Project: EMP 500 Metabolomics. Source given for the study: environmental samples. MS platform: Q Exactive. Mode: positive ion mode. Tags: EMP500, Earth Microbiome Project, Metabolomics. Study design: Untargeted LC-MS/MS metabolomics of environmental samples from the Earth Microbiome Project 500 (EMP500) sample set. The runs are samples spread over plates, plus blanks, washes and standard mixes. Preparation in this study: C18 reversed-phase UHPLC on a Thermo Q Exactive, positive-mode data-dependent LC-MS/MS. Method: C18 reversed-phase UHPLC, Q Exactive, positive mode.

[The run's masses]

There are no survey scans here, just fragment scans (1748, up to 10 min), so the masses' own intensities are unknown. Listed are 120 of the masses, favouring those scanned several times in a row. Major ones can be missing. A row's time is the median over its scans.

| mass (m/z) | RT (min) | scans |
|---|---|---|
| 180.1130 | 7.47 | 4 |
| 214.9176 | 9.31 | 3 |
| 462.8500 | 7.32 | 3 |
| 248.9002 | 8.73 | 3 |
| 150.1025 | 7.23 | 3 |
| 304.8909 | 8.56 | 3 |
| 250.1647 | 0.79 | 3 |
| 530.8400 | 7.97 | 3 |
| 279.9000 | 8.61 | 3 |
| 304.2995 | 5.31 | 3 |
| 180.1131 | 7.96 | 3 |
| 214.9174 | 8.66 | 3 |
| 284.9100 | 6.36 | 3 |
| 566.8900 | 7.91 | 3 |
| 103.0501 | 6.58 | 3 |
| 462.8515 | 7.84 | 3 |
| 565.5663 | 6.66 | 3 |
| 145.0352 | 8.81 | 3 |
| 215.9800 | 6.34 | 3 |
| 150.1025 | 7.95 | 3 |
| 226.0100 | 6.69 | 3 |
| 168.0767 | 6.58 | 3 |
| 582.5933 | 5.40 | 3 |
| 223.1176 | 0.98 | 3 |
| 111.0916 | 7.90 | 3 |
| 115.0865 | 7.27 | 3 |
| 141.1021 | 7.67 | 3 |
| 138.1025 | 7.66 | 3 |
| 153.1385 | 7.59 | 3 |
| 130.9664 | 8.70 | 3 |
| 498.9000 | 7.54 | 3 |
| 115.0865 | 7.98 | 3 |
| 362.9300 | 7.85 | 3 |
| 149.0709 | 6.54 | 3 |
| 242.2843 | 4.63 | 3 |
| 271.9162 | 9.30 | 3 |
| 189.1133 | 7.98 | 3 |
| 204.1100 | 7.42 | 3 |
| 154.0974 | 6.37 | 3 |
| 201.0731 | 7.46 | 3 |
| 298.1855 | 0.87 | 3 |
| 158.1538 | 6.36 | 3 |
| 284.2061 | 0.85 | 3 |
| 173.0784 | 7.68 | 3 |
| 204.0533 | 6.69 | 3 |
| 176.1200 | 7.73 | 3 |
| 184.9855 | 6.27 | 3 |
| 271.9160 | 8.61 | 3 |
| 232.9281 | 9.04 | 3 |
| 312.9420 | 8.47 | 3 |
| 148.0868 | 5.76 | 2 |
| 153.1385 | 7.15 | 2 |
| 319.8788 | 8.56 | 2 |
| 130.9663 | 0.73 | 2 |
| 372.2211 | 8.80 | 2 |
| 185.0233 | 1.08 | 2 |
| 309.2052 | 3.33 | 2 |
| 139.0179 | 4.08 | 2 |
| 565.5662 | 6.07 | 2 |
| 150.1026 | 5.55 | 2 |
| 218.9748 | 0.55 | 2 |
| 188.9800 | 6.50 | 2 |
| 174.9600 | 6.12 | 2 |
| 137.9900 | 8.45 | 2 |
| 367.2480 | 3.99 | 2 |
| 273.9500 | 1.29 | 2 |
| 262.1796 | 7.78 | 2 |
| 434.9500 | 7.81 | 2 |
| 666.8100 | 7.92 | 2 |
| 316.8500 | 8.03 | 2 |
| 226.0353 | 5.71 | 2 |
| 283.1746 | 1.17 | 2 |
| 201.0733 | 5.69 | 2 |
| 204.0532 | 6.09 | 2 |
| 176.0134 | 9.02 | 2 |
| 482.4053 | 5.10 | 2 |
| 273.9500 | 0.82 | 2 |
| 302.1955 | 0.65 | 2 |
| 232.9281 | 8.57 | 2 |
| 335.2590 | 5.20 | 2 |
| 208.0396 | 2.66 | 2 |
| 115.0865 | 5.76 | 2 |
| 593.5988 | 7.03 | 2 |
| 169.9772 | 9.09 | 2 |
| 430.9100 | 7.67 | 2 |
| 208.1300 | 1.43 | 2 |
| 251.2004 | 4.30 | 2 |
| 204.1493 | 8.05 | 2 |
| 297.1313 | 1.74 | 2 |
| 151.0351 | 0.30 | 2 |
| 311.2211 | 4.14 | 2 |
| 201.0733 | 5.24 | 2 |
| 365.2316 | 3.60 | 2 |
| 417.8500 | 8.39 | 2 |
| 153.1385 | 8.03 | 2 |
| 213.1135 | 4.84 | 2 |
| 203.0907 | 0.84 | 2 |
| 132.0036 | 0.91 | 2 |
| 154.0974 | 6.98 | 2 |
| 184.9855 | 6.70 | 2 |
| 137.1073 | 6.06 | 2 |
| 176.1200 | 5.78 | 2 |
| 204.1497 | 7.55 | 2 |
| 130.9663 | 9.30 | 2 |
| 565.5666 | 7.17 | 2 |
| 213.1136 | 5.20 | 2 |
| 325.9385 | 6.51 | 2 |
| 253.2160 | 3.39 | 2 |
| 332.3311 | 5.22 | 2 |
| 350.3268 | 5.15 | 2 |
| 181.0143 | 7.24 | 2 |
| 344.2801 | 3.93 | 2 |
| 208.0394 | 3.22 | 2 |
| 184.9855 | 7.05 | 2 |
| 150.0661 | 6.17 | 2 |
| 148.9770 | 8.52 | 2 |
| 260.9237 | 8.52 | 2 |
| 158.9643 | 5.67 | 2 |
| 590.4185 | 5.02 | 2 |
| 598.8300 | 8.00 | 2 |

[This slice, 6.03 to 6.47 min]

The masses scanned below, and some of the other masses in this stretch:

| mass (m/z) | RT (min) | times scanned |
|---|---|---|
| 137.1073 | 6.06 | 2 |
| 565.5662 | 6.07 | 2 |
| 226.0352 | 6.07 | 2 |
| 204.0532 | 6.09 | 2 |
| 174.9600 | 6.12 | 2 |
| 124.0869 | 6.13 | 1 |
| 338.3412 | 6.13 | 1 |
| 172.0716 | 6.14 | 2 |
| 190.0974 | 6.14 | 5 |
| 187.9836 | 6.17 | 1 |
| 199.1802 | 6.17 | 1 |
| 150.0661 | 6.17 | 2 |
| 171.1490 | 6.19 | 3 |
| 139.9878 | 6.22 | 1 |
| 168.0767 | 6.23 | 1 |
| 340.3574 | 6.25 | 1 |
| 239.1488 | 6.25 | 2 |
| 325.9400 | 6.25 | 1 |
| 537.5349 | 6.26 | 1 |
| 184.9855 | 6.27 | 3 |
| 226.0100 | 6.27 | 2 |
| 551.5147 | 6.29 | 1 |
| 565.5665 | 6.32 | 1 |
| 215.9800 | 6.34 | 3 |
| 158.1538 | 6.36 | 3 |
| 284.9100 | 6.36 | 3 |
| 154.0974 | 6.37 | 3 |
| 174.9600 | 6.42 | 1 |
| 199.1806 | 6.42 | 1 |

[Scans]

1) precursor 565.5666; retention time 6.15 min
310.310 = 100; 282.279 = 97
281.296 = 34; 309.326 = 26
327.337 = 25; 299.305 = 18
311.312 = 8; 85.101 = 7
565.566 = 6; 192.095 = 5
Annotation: [M+H]+ of C36H72N2O2; probably N-[2-(hexadecanoylamino)ethyl]octadecanamide, CCCCCCCCCCCCCCCCCC(=O)NCCNC(=O)CCCCCCCCCCCCCCC or a near isomer. Class: Fatty Acyls.
Fragment ions:
565.566 = C36H73N2O2+ precursor
327.337 = C20H43N2O+
310.310 = C20H40NO+
309.326 = C20H41N2+
299.305 = C18H39N2O+
282.279 = C18H36NO+
281.296 = C18H37N2+
85.101 = C6H13+

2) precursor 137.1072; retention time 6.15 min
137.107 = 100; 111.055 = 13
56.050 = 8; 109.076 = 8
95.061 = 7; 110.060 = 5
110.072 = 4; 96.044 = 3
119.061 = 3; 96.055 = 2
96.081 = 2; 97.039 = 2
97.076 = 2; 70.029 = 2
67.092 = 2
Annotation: Composition C8H13N2+; not identified further.

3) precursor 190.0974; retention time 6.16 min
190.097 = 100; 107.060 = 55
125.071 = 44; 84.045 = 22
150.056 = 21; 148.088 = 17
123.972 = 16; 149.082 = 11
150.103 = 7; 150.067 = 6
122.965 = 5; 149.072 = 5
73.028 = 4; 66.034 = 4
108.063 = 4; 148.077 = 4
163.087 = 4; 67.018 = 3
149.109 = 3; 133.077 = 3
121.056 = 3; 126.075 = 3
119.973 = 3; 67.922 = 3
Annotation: Likely formula C10H11N3O ([M+H]+, ion C10H12N3O+).
Fragment ions:
190.097 = C10H12N3O+ precursor
163.087 = C9H11N2O+ loss of HCN
150.067 = C7H8N3O+ loss of C3H4
149.072 = C8H9N2O+ loss of C2H3N
148.088 = C8H10N3+ loss of C2H2O
148.077 = C9H10NO+ loss of CH2N2
133.077 = C8H9N2+ loss of C2H3NO
125.071 = C6H9N2O+ loss of C4H3N
107.060 = C6H7N2+ loss of C4H5NO
84.045 = C4H6NO+
67.018 = C4H3O+
66.034 = C4H4N+
Structure candidates for C10H11N3O [M+H]+, most likely first:
Cc1cc(C)n2c(=O)cc(C)nc2n1 (in silico) (0.22)
something else (0.78)

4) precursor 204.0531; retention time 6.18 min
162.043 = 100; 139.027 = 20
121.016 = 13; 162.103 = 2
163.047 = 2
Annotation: Likely formula C8H11N3O ([M+K]+, ion C8H11KN3O+). Another ion of the same compound would help confirm this.
Fragment ions:
162.043 = C6H9KN3+ loss of C2H2O
139.027 = C4H8KN2O+ loss of C4H3N
121.016 = C4H6KN2+ loss of C4H5NO

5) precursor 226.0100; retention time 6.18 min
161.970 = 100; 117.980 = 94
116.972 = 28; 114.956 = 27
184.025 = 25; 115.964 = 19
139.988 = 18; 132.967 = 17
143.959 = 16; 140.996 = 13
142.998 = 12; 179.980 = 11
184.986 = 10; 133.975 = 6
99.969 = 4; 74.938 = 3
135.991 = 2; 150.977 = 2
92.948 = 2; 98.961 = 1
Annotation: Likely inorganic or metal-containing ion.

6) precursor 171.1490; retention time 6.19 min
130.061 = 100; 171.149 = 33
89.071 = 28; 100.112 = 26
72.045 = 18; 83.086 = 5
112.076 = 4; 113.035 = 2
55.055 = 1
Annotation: Likely formula C9H18N2O ([M+H]+, ion C9H19N2O+).

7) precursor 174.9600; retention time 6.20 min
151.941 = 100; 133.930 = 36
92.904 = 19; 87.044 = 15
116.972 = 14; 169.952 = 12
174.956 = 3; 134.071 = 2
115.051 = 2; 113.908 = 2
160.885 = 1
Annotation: Likely inorganic or metal-containing ion.

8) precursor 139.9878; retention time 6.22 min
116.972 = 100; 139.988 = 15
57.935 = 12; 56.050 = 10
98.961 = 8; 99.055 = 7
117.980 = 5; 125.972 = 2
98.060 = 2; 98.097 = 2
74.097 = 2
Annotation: No annotation.

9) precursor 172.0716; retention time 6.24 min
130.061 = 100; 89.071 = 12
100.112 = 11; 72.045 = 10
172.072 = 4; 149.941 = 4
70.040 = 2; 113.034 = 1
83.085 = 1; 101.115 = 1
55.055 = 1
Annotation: Likely formula C6H9N3O3 ([M+H]+, ion C6H10N3O3+). This scan alone may not settle the call.
Fragment ions:
172.072 = C6H10N3O3+ precursor
130.061 = C4H8N3O2+ loss of C2H2O
89.071 = C3H9N2O+ loss of C3HNO2
72.045 = C3H6NO+
Structure candidates for C6H9N3O3 [M+H]+, most likely first:
1-[2-(nitromethylidene)imidazolidin-1-yl]ethanone, CC(=O)N1CCNC1=C[N+](=O)[O-] (0.10)
something else (0.90)

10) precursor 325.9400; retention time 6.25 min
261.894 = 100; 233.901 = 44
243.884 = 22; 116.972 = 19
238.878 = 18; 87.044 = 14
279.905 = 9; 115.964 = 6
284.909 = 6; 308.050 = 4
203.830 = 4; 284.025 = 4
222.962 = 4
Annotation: Likely inorganic or metal-containing ion.

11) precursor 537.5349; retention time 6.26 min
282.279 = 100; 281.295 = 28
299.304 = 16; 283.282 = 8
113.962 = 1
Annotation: [M+H]+ of C34H68N2O2; a weak lead is N-[2-(hexadecanoylamino)ethyl]hexadecanamide, CCCCCCCCCCCCCCCC(=O)NCCNC(=O)CCCCCCCCCCCCCCC or something close to it. Class: Fatty Acyls.
Fragment ions:
282.279 = C18H36NO+
281.295 = C18H37N2+

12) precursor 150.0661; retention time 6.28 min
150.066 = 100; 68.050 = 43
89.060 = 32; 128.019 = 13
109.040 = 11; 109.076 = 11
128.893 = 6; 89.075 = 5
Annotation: Tentative composition C7H8N3O+.

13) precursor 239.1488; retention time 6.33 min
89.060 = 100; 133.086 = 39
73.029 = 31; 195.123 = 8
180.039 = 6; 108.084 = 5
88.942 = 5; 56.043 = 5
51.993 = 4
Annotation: [M+H]+ of C10H22O6, probably pentaethylene glycol, OCCOCCOCCOCCOCCO. Class: Organooxygen compounds.
Fragment ions:
195.123 = C8H19O5+ loss of C2H4O
133.086 = C6H13O3+ (*CCOCCOCCO)
89.060 = C4H9O2+ (*CCOCCO)
73.029 = C3H5O2+
Structure candidates for C10H22O6 [M+H]+, most likely first:
pentaethylene glycol, OCCOCCOCCOCCOCCO (0.86)
something else (0.14)

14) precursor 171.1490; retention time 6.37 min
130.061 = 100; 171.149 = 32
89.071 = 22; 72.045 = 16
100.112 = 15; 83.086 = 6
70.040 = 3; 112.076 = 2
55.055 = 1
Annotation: Likely formula C9H18N2O ([M+H]+, ion C9H19N2O+). Much of the strong signal is not assigned to this ion.

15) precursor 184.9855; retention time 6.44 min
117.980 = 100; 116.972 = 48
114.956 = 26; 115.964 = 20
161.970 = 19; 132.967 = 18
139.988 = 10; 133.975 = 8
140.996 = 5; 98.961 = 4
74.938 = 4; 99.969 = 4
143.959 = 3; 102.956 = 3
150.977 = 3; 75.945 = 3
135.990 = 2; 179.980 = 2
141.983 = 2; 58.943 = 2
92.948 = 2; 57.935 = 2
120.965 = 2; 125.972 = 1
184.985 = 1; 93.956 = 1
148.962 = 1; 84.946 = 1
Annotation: Likely inorganic or metal-containing ion.

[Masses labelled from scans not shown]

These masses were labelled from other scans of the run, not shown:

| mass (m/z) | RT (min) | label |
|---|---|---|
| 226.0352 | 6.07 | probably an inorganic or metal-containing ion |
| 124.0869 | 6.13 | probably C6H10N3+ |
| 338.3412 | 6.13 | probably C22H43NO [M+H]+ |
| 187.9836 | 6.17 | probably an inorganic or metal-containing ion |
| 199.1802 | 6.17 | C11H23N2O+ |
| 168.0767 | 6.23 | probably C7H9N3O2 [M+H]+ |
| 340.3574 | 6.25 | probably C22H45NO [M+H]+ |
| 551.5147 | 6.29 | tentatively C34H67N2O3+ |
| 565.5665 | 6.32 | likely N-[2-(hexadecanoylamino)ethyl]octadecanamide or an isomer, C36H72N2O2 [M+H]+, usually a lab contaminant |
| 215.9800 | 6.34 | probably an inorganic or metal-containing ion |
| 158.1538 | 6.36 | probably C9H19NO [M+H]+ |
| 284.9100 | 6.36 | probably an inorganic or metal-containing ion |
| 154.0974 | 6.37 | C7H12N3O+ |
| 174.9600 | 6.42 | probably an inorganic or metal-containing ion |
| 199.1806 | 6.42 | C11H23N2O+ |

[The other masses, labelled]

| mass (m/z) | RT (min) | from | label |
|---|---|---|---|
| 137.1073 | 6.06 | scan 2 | probably C8H13N2+ |
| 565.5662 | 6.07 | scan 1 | likely N-[2-(hexadecanoylamino)ethyl]octadecanamide or an isomer, C36H72N2O2 [M+H]+, usually a lab contaminant |
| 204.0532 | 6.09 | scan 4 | probably C8H11N3O [M+K]+ |
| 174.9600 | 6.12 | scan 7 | probably an inorganic or metal-containing ion |
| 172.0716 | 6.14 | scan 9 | probably C6H9N3O3 [M+H]+ |
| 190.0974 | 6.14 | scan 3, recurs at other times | probably C10H11N3O [M+H]+ (perhaps background, or a peak's tail) |
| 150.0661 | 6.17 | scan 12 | tentatively C7H8N3O+ |
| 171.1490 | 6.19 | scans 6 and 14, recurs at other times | probably C9H18N2O [M+H]+ (perhaps background, or a peak's tail) |
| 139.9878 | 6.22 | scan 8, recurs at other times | no label (perhaps background, or a peak's tail) |
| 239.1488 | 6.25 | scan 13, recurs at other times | likely pentaethylene glycol, C10H22O6 [M+H]+, usually a lab contaminant (perhaps background, or a peak's tail) |
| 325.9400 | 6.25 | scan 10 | probably an inorganic or metal-containing ion |
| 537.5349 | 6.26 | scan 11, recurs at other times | tentatively N-[2-(hexadecanoylamino)ethyl]hexadecanamide or an isomer, C34H68N2O2 [M+H]+, usually a lab contaminant (perhaps background, or a peak's tail) |
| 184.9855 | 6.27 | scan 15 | probably an inorganic or metal-containing ion |
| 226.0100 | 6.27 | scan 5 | probably an inorganic or metal-containing ion |